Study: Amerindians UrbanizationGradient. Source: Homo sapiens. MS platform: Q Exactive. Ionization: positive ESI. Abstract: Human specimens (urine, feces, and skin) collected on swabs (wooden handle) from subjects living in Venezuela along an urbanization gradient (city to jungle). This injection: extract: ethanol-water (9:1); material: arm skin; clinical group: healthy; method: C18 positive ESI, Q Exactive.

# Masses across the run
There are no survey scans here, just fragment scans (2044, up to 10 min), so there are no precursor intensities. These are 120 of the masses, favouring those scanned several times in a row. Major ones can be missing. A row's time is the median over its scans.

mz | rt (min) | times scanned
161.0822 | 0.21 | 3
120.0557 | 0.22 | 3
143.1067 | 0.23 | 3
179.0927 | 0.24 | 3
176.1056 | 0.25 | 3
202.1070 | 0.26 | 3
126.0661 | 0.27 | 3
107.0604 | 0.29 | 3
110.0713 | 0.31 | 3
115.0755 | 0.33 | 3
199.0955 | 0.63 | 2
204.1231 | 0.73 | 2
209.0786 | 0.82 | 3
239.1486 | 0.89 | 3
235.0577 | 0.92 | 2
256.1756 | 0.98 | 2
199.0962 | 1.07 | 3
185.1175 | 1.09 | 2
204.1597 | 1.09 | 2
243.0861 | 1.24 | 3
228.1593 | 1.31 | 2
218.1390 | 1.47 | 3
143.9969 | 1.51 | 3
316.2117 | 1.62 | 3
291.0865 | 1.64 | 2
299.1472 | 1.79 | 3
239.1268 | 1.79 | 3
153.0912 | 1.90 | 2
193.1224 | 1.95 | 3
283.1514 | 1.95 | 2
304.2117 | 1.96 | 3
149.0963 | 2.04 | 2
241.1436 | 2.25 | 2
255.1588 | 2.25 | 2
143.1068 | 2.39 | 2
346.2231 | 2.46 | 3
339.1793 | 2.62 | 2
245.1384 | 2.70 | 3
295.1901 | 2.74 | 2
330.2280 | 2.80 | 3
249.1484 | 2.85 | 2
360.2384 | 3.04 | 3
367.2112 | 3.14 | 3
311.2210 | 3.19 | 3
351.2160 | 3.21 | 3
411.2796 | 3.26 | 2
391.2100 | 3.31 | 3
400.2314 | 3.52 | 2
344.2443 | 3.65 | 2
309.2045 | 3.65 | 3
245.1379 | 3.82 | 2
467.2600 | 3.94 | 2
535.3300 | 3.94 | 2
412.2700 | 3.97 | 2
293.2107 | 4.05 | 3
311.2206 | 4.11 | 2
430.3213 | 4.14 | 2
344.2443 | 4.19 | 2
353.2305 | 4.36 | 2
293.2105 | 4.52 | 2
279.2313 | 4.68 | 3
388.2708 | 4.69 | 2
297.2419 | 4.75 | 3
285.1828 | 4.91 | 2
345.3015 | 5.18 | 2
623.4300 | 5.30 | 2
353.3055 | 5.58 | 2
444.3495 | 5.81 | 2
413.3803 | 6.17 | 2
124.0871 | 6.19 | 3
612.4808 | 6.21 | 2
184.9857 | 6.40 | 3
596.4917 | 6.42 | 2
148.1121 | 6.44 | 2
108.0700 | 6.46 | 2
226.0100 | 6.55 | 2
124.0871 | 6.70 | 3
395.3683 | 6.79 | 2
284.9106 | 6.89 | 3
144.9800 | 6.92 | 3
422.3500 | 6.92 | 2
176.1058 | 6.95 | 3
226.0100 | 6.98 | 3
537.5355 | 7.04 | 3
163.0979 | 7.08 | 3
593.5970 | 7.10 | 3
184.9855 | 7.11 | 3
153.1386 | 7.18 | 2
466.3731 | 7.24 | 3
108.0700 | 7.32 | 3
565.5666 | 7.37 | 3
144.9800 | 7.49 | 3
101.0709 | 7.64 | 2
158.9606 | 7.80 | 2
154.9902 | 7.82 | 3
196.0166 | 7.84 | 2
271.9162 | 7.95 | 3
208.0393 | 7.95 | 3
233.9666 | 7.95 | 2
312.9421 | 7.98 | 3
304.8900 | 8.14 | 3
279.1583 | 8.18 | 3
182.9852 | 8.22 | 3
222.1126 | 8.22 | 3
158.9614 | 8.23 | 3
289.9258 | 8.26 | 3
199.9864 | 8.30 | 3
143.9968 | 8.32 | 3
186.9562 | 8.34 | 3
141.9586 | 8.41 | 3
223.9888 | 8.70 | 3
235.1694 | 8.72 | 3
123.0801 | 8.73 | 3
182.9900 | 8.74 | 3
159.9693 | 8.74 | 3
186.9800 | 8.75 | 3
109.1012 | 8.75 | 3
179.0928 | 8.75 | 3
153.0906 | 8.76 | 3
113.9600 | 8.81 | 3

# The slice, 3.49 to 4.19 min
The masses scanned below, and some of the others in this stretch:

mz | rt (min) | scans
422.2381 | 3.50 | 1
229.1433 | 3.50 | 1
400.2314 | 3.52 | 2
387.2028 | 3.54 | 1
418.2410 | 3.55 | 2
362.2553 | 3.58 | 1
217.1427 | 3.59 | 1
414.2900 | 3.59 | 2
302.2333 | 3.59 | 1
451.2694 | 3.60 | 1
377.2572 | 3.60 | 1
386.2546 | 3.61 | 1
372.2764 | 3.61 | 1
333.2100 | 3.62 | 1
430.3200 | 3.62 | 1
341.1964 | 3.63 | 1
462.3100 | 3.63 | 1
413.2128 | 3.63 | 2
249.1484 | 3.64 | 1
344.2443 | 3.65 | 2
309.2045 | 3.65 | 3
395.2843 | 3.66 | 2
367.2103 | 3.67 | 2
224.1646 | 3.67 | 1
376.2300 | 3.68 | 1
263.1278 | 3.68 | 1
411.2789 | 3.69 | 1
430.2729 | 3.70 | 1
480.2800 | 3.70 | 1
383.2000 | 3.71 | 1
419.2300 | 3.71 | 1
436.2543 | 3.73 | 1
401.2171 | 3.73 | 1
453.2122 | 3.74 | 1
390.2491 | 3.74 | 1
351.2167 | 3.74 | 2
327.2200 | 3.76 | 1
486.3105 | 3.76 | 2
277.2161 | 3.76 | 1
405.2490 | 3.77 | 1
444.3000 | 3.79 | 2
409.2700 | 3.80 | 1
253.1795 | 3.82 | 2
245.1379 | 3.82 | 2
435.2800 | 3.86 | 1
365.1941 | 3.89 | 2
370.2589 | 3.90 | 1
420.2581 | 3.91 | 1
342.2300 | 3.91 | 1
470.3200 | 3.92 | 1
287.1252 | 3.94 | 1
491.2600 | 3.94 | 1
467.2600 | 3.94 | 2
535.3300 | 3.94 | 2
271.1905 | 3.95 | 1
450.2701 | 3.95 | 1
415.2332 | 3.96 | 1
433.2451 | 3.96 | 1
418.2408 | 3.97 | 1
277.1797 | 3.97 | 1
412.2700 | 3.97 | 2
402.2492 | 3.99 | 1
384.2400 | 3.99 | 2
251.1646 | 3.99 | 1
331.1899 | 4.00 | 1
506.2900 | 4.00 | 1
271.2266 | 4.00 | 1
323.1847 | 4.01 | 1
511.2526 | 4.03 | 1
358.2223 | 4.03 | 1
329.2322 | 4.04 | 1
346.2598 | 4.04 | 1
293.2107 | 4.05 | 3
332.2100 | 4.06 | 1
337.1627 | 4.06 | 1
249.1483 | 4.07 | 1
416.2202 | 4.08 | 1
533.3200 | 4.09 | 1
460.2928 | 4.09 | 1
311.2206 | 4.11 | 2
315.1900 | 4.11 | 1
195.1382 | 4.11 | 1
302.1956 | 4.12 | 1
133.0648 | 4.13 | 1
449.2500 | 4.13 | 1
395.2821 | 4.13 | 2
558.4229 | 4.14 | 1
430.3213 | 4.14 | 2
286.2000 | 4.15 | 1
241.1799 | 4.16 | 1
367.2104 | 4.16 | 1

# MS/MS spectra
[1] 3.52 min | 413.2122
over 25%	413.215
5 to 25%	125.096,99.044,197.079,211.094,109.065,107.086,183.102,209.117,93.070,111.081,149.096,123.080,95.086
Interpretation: Tentative composition C19H34NaO8+. Another ion of the same compound would help confirm this. Estimated probability 0.64.
Assigned peaks: 93.070: C7H9+; 95.086: C7H11+; 99.044: C5H7O2+; 107.086: C8H11+; 109.065: C7H9O+; 111.081: C7H11O+; 149.096: C10H13O+; 183.102: C10H15O3+; 197.079: C8H14NaO4+; 209.117: C12H17O3+; 211.094: C9H16NaO4+; 413.215: precursor

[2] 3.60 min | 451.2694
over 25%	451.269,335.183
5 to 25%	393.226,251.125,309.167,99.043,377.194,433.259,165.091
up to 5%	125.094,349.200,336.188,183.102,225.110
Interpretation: Tentative composition C25H39O7+. This scan alone may not settle the call.

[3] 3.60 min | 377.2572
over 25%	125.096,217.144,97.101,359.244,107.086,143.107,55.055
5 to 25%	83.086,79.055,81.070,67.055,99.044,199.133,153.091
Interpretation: Low-mass fragments fit 107.086 C8H11+, 97.101 C7H13+, 83.086 C6H11+, 81.070 C6H9+, 79.055 C6H7+, 67.055 C5H7+, 55.055 C4H7+.

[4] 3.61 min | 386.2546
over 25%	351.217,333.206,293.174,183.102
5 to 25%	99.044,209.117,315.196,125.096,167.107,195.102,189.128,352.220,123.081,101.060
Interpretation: Tentative composition C20H36NO6+. Estimated probability 0.85.
Assigned peaks: 99.044: C5H7O2+; 101.060: C5H9O2+; 167.107: C10H15O2+; 183.102: C10H15O3+; 189.128: C13H17O+; 195.102: C11H15O3+; 209.117: C12H17O3+; 293.174: C17H25O4+; 315.196: C20H27O3+; 333.206: C20H29O4+ (loss of 2 H2O + NH3); 351.217: C20H31O5+ (loss of H2O + NH3)

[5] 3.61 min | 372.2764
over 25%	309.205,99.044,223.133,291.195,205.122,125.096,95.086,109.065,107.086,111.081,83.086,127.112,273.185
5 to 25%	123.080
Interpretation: Tentative composition C20H38NO5+. This scan alone may not settle the call. Estimated probability 0.82.
Assigned peaks: 83.086: C6H11+; 95.086: C7H11+; 99.044: C5H7O2+; 107.086: C8H11+; 109.065: C7H9O+; 111.081: C7H11O+; 127.112: C8H15O+; 273.185: C18H25O2+; 291.195: C18H27O3+; 309.205: C18H29O4+

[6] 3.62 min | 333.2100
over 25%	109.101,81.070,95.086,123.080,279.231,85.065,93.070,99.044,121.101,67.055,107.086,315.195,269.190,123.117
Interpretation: Tentative formulas, best first: C17H33O4S+ 0.43. Low-mass fragments fit 123.117 C9H15+, 109.101 C8H13+, 107.086 C8H11+, 95.086 C7H11+, 93.070 C7H9+, 81.070 C6H9+, 67.055 C5H7+.

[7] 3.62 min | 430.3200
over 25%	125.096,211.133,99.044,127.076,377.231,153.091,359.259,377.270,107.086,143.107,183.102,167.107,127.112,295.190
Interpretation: Likely formula C23H40O6 ([M+NH4]+, ion C23H44NO6+). Estimated probability 0.81.
Assigned peaks: 99.044: C5H7O2+; 107.086: C8H11+; 127.076: C7H11O2+; 127.112: C8H15O+; 143.107: C8H15O2+; 153.091: C9H13O2+; 167.107: C10H15O2+; 183.102: C10H15O3+; 211.133: C12H19O3+; 359.259: C23H35O3+; 377.270: C23H37O4+ (loss of 2 H2O + NH3)

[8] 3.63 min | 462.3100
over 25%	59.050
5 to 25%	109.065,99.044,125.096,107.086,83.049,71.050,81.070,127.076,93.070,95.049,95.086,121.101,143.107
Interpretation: Low-mass fragments fit 107.086 C8H11+, 95.086 C7H11+, 93.070 C7H9+, 81.070 C6H9+, 71.050 C4H7O+, 59.050 C3H7O+.

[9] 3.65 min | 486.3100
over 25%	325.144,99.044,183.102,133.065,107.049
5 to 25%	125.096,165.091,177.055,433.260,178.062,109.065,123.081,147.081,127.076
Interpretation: Not annotated.

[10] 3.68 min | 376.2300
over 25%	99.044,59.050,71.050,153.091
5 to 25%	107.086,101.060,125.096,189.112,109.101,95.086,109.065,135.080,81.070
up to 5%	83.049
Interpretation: Tentative formulas, best first: C16H35NNaO7+ 0.74; C22H34NO2S+ 0.20. Top candidate: [M+Na]+ of C16H35NO7. Assuming C16H35NNaO7+: assigned product ions: 189.112 C9H17O4+, 153.091 C9H13O2+, 109.101 C8H13+, 109.065 C7H9O+, 107.086 C8H11+, 101.060 C5H9O2+, 99.044 C5H7O2+, 95.086 C7H11+, 83.049 C5H7O+, 81.070 C6H9+, 71.050 C4H7O+, 59.050 C3H7O+.

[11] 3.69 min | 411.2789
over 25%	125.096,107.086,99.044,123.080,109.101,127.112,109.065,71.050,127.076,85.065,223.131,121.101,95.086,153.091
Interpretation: Low-mass fragments fit 109.101 C8H13+, 107.086 C8H11+, 95.086 C7H11+, 71.050 C4H7O+.

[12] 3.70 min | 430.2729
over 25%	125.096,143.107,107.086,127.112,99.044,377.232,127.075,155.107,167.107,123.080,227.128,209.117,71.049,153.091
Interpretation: Low-mass fragments fit 107.086 C8H11+, 71.049 C4H7O+.

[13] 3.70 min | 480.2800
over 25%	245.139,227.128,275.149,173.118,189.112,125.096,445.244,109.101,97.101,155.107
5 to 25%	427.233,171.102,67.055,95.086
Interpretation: Tentative composition C22H42NO10+.
Assigned peaks: 67.055: C5H7+; 95.086: C7H11+; 97.101: C7H13+; 109.101: C8H13+; 155.107: C9H15O2+; 171.102: C9H15O3+; 173.118: C9H17O3+; 189.112: C9H17O4+; 227.128: C12H19O4+; 245.139: C12H21O5+; 275.149: C13H23O6+; 427.233: C22H35O8+ (loss of 2 H2O + NH3); 445.244: C22H37O9+ (loss of H2O + NH3)

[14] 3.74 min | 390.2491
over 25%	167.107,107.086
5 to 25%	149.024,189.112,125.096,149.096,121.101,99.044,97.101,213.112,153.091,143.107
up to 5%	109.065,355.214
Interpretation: Likely formula C19H32O7 ([M+NH4]+, ion C19H36NO7+). Estimated probability 0.88.
Assigned peaks: 97.101: C7H13+; 99.044: C5H7O2+; 107.086: C8H11+; 109.065: C7H9O+; 143.107: C8H15O2+; 149.024: C8H5O3+; 149.096: C10H13O+; 153.091: C9H13O2+; 167.107: C10H15O2+; 189.112: C9H17O4+; 213.112: C11H17O4+; 355.214: C19H31O6+ (loss of H2O + NH3)

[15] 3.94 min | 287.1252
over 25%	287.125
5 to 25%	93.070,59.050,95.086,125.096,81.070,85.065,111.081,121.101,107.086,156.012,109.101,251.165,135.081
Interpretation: Ion formula C15H20NaO4+; adduct and structure open. Another ion of the same compound would help confirm this. Estimated probability 0.93.
Assigned peaks: 59.050: C3H7O+; 81.070: C6H9+; 85.065: C5H9O+; 93.070: C7H9+; 95.086: C7H11+; 107.086: C8H11+; 109.101: C8H13+; 111.081: C7H11O+; 287.125: precursor

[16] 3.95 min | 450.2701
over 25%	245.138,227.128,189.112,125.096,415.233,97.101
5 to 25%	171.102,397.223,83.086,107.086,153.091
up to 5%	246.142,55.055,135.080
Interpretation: Tentative composition C21H40NO9+.
Assigned peaks: 55.055: C4H7+; 83.086: C6H11+; 97.101: C7H13+; 107.086: C8H11+; 153.091: C9H13O2+; 171.102: C9H15O3+; 189.112: C9H17O4+; 227.128: C12H19O4+; 245.138: C12H21O5+; 397.223: C21H33O7+ (loss of 2 H2O + NH3); 415.233: C21H35O8+ (loss of H2O + NH3)

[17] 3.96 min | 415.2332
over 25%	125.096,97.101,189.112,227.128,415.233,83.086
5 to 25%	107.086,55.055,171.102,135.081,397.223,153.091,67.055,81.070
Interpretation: Ion formula C21H35O8+; adduct and structure open. Estimated probability 0.94.
Assigned peaks: 55.055: C4H7+; 67.055: C5H7+; 81.070: C6H9+; 83.086: C6H11+; 97.101: C7H13+; 107.086: C8H11+; 153.091: C9H13O2+; 171.102: C9H15O3+; 189.112: C9H17O4+; 227.128: C12H19O4+; 397.223: C21H33O7+ (loss of H2O); 415.233: precursor

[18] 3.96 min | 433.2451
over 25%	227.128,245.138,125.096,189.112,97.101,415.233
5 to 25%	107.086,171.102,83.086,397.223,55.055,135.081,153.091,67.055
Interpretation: Tentative composition C21H37O9+.
Assigned peaks: 55.055: C4H7+; 67.055: C5H7+; 83.086: C6H11+; 97.101: C7H13+; 107.086: C8H11+; 153.091: C9H13O2+; 171.102: C9H15O3+; 189.112: C9H17O4+; 227.128: C12H19O4+; 245.138: C12H21O5+; 397.223: C21H33O7+ (loss of 2 H2O); 415.233: C21H35O8+ (loss of H2O)

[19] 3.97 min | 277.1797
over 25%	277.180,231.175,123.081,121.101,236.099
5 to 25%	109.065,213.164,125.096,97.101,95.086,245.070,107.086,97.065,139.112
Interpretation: Ion formula C17H25O3+; adduct and structure open. Estimated probability 1.00.
Assigned peaks: 95.086: C7H11+; 97.065: C6H9O+; 97.101: C7H13+; 107.086: C8H11+; 109.065: C7H9O+; 139.112: C9H15O+; 213.164: C16H21+ (loss of CH2O2 + H2O); 231.175: C16H23O+ (loss of CH2O2); 277.180: precursor

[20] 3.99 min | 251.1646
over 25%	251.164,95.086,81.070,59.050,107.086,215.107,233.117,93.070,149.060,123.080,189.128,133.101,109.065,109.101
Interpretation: Ion formula C15H23O3+; adduct and structure open. Estimated probability 1.00.
Assigned peaks: 59.050: C3H7O+; 81.070: C6H9+; 93.070: C7H9+; 95.086: C7H11+; 107.086: C8H11+; 109.065: C7H9O+; 109.101: C8H13+; 149.060: C9H9O2+; 189.128: C13H17O+ (loss of C2H6O2); 251.164: precursor

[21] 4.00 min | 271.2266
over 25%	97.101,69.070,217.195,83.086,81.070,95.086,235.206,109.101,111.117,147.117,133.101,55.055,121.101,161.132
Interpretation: Level 3: related to the [M+H]+ ion of 16-hydroxypalmitic acid, O=C(O)CCCCCCCCCCCCCCCO, with -H2 (-2.0157 Da). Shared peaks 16, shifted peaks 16. So [M+H]+ of C16H30O3. Likely change: two fewer hydrogens (one more ring or double bond). Treat the relationship as a lead only.
Assigned peaks: 55.055: C4H7+; 69.070: C5H9+; 81.070: C6H9+; 83.086: C6H11+; 95.086: C7H11+; 97.101: C7H13+; 109.101: C8H13+; 111.117: C8H15+; 147.117: C11H15+; 217.195: C16H25+ (loss of 3 H2O); 235.206: C16H27O+ (loss of 2 H2O)

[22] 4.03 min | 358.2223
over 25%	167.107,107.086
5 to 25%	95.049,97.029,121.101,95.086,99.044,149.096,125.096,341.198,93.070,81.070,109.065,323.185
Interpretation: Formula only (level 4): ion C18H32NO6+; adduct uncertain.
Assigned peaks: 81.070: C6H9+; 93.070: C7H9+; 95.049: C6H7O+; 95.086: C7H11+; 97.029: C5H5O2+; 99.044: C5H7O2+; 107.086: C8H11+; 109.065: C7H9O+; 149.096: C10H13O+; 167.107: C10H15O2+; 323.185: C18H27O5+ (loss of H2O + NH3); 341.198: C18H29O6+ (loss of NH3)

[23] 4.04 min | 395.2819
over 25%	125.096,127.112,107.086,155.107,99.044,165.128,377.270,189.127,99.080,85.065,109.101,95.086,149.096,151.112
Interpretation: Ion formula C23H39O5+; adduct and structure open. Estimated probability 0.98.
Assigned peaks: 85.065: C5H9O+; 95.086: C7H11+; 99.044: C5H7O2+; 99.080: C6H11O+; 107.086: C8H11+; 109.101: C8H13+; 127.112: C8H15O+; 149.096: C10H13O+; 151.112: C10H15O+; 155.107: C9H15O2+; 165.128: C11H17O+; 189.127: C13H17O+; 377.270: C23H37O4+ (loss of H2O)

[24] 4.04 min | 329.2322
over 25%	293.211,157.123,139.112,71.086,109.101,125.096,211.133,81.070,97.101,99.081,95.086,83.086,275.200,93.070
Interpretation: Likely formula C18H32O5 ([M+H]+, ion C18H33O5+). Estimated probability 0.83.
Assigned peaks: 71.086: C5H11+; 81.070: C6H9+; 83.086: C6H11+; 93.070: C7H9+; 95.086: C7H11+; 97.101: C7H13+; 99.081: C6H11O+; 109.101: C8H13+; 139.112: C9H15O+; 157.123: C9H17O2+; 211.133: C12H19O3+; 275.200: C18H27O2+ (loss of 3 H2O); 293.211: C18H29O3+ (loss of 2 H2O)

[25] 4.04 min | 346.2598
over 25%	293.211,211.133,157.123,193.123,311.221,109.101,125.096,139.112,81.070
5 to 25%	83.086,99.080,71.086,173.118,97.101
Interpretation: Elutes with scan 24, and the two masses fit one molecule, C18H32O5, as [M+H]+ there and [M+NH4]+ here. The ion is then C18H36NO5+.
Assigned peaks: 71.086: C5H11+; 81.070: C6H9+; 83.086: C6H11+; 97.101: C7H13+; 99.080: C6H11O+; 109.101: C8H13+; 139.112: C9H15O+; 157.123: C9H17O2+; 173.118: C9H17O3+; 293.211: C18H29O3+ (loss of 2 H2O + NH3); 311.221: C18H31O4+ (loss of H2O + NH3)

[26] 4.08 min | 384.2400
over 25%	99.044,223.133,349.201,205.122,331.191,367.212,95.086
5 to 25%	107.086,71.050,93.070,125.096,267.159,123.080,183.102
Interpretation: Likely formula C20H30O6 ([M+NH4]+, ion C20H34NO6+). Estimated probability 0.95.
Assigned peaks: 71.050: C4H7O+; 93.070: C7H9+; 95.086: C7H11+; 99.044: C5H7O2+; 107.086: C8H11+; 183.102: C10H15O3+; 205.122: C13H17O2+; 223.133: C13H19O3+; 267.159: C15H23O4+; 331.191: C20H27O4+ (loss of 2 H2O + NH3); 349.201: C20H29O5+ (loss of H2O + NH3); 367.212: C20H31O6+ (loss of NH3)

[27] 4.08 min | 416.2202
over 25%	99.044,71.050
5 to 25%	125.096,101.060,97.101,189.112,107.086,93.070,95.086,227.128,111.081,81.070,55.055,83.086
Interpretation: Tentative formulas, best first: C20H35NO6P+ 0.34. Low-mass fragments fit 107.086 C8H11+, 97.101 C7H13+, 95.086 C7H11+, 93.070 C7H9+, 83.086 C6H11+, 81.070 C6H9+, 71.050 C4H7O+, 55.055 C4H7+.

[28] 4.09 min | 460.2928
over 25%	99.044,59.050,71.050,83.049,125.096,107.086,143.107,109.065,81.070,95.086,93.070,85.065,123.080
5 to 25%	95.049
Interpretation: Likely formula C23H38O8 ([M+NH4]+, ion C23H42NO8+). Estimated probability 0.95.
Assigned peaks: 59.050: C3H7O+; 71.050: C4H7O+; 81.070: C6H9+; 83.049: C5H7O+; 85.065: C5H9O+; 93.070: C7H9+; 95.049: C6H7O+; 95.086: C7H11+; 99.044: C5H7O2+; 107.086: C8H11+; 109.065: C7H9O+; 143.107: C8H15O2+

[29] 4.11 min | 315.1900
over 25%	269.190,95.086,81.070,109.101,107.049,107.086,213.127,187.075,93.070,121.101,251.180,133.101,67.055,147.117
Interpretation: Low-mass fragments fit 147.117 C11H15+, 109.101 C8H13+, 107.086 C8H11+, 95.086 C7H11+, 93.070 C7H9+, 81.070 C6H9+, 67.055 C5H7+.

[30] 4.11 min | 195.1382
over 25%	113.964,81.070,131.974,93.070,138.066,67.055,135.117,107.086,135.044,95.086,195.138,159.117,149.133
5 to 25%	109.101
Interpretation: Ion formula C12H19O2+; adduct and structure open. Estimated probability 1.00.
Assigned peaks: 67.055: C5H7+; 81.070: C6H9+; 93.070: C7H9+; 95.086: C7H11+; 107.086: C8H11+ (loss of C4H8O2); 109.101: C8H13+ (loss of C4H6O2); 135.117: C10H15+ (loss of C2H4O2); 149.133: C11H17+ (loss of CH2O2); 159.117: C12H15+ (loss of 2 H2O); 195.138: precursor

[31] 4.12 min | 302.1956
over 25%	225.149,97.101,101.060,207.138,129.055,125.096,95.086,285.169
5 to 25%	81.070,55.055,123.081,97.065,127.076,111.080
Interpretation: Ion formula C15H28NO5+; adduct and structure open. Estimated probability 0.99.
Assigned peaks: 55.055: C4H7+; 81.070: C6H9+; 95.086: C7H11+; 97.065: C6H9O+; 97.101: C7H13+; 101.060: C5H9O2+; 111.080: C7H11O+; 127.076: C7H11O2+; 129.055: C6H9O3+; 207.138: C13H19O2+; 225.149: C13H21O3+ (loss of C2H7NO2); 285.169: C15H25O5+ (loss of NH3)

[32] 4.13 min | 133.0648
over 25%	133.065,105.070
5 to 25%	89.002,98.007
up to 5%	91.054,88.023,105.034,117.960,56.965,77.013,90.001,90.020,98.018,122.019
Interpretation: Ion formula C9H9O+; adduct and structure open. Estimated probability 0.99.
Assigned peaks: 91.054: C7H7+ (loss of C2H2O); 105.034: C7H5O+ (loss of C2H4); 105.070: C8H9+ (loss of CO); 133.065: precursor

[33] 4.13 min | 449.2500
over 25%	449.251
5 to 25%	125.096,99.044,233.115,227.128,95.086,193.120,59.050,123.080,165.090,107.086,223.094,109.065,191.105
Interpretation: Likely formula C23H38O7 ([M+Na]+, ion C23H38NaO7+). This scan alone may not settle the call. Estimated probability 0.72.
Assigned peaks: 59.050: C3H7O+; 95.086: C7H11+; 99.044: C5H7O2+; 107.086: C8H11+; 109.065: C7H9O+; 165.090: C10H13O2+; 191.105: C10H16NaO2+; 193.120: C10H18NaO2+; 223.094: C10H16NaO4+; 227.128: C12H19O4+; 233.115: C12H18NaO3+; 449.251: precursor

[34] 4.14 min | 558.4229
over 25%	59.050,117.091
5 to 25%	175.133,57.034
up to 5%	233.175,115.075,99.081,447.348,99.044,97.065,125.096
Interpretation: PPG (9), CC(O)COC(C)COC(C)COC(C)COC(C)COC(C)COC(C)COC(C)COC(C)CO; C27H56O10, [M+NH4]+. No standard was run. Estimated probability 0.91.
Assigned peaks: 57.034: C3H5O+; 59.050: C3H7O+; 115.075: C6H11O2+; 117.091: C6H13O2+; 175.133: C9H19O3+; 233.175: C12H25O4+
Chance of each structure for C27H56O10 [M+NH4]+: PPG (9), CC(O)COC(C)COC(C)COC(C)COC(C)COC(C)COC(C)COC(C)COC(C)CO, p=91%; not listed, p=9%

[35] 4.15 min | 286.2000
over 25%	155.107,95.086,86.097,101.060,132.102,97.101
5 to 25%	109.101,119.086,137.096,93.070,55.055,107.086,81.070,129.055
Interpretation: Ion formula C15H28NO4+; adduct and structure open. Estimated probability 0.98. Class: Carboxylic acids and derivatives.
Assigned peaks: 55.055: C4H7+; 81.070: C6H9+; 86.097: C5H12N+; 93.070: C7H9+; 95.086: C7H11+; 97.101: C7H13+; 101.060: C5H9O2+; 107.086: C8H11+; 109.101: C8H13+; 119.086: C9H11+; 129.055: C6H9O3+; 132.102: C6H14NO2+; 137.096: C9H13O+; 155.107: C9H15O2+

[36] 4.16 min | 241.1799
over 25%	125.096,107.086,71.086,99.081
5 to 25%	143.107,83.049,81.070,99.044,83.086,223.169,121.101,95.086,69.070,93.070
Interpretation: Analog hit: FA 18:3;O | [M+H]+ | delta -54.0470 | -C4H6. 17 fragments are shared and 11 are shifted. So [M+H]+ of C14H24O3. The scaffold is a hypothesis.
Assigned peaks: 69.070: C5H9+; 71.086: C5H11+; 81.070: C6H9+; 83.049: C5H7O+; 83.086: C6H11+; 93.070: C7H9+; 95.086: C7H11+; 99.081: C6H11O+; 107.086: C8H11+; 223.169: C14H23O2+ (loss of H2O)

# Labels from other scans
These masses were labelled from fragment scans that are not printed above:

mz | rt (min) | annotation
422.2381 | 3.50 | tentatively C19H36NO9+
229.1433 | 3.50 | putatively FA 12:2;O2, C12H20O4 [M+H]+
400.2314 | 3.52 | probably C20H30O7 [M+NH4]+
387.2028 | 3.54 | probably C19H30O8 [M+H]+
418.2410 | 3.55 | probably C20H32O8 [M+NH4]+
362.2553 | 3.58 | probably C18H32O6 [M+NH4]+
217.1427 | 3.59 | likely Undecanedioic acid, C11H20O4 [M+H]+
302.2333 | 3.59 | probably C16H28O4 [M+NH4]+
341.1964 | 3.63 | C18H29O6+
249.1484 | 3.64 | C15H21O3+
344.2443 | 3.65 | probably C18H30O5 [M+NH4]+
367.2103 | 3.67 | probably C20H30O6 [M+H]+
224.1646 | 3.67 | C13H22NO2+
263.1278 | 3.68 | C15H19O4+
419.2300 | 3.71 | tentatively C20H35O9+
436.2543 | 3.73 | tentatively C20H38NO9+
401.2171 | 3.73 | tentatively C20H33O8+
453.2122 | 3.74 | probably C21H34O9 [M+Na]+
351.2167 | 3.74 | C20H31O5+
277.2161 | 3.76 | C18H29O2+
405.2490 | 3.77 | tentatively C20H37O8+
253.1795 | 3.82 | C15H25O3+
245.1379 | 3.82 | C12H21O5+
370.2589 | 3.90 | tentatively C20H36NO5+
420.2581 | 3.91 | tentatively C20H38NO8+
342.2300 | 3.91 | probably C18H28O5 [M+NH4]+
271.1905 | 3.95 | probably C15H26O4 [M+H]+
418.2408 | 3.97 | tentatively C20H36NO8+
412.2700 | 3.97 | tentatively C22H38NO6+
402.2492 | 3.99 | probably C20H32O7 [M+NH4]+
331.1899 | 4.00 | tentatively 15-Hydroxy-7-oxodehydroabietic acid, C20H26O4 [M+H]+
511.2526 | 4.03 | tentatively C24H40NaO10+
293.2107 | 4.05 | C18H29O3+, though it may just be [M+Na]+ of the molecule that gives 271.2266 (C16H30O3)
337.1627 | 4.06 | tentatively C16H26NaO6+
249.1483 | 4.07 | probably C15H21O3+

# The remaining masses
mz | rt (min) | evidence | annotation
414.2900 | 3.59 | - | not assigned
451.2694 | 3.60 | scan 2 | tentatively C25H39O7+
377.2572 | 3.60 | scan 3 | not assigned
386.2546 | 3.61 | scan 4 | tentatively C20H36NO6+
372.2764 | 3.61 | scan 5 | tentatively C20H38NO5+
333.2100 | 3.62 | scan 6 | not assigned
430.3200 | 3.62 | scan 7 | probably C23H40O6 [M+NH4]+
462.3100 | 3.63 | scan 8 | not assigned
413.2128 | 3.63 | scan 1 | tentatively C19H34NaO8+
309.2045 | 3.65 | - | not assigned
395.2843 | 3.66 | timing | probably [M+H-H2O]+ of the molecule that gives 430.3200 (C23H40O6)
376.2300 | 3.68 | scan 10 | not assigned
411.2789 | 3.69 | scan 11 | not assigned
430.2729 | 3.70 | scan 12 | not assigned
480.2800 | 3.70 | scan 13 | tentatively C22H42NO10+
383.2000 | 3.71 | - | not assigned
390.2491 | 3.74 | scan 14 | probably C19H32O7 [M+NH4]+
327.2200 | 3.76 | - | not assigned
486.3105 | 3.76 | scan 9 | not assigned
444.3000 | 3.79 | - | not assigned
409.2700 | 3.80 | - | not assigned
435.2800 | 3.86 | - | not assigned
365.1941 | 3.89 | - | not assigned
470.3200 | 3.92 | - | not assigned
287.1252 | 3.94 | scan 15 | probably C15H20NaO4+
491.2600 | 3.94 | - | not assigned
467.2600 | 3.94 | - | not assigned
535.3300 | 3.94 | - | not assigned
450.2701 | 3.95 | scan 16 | tentatively C21H40NO9+
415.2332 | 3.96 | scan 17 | C21H35O8+
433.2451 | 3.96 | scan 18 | tentatively C21H37O9+
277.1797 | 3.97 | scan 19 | C17H25O3+
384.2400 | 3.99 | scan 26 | probably C20H30O6 [M+NH4]+
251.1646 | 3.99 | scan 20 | C15H23O3+
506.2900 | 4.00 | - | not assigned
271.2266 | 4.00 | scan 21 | probably C16H30O3 [M+H]+
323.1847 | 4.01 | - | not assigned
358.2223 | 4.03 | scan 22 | C18H32NO6+
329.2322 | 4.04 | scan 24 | probably C18H32O5 [M+H]+
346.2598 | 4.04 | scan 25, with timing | probably [M+NH4]+ of the molecule that gives 329.2322 (C18H32O5)
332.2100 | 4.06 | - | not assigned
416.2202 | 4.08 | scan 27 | not assigned
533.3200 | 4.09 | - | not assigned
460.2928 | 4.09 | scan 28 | probably C23H38O8 [M+NH4]+
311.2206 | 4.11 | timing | probably [M+H-H2O]+ of the molecule that gives 329.2322 (C18H32O5)
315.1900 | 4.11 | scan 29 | not assigned
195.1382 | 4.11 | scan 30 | C12H19O2+
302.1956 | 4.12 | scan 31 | C15H28NO5+
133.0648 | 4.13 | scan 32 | C9H9O+
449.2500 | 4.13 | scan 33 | probably C23H38O7 [M+Na]+
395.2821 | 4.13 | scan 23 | C23H39O5+
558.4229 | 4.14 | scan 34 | PPG (9), C27H56O10 [M+NH4]+, usually a lab contaminant
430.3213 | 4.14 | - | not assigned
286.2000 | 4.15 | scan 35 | C15H28NO4+
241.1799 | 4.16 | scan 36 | probably C14H24O3 [M+H]+
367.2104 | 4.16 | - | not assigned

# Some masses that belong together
- At 3.62 min, 2 masses probably come from one molecule, C23H40O6: 430.3200 [M+NH4]+ and 395.2843 [M+H-H2O]+.
- At 4.04 min, 3 masses probably come from one molecule, C18H32O5: 329.2322 [M+H]+, 346.2598 [M+NH4]+ and 311.2206 [M+H-H2O]+.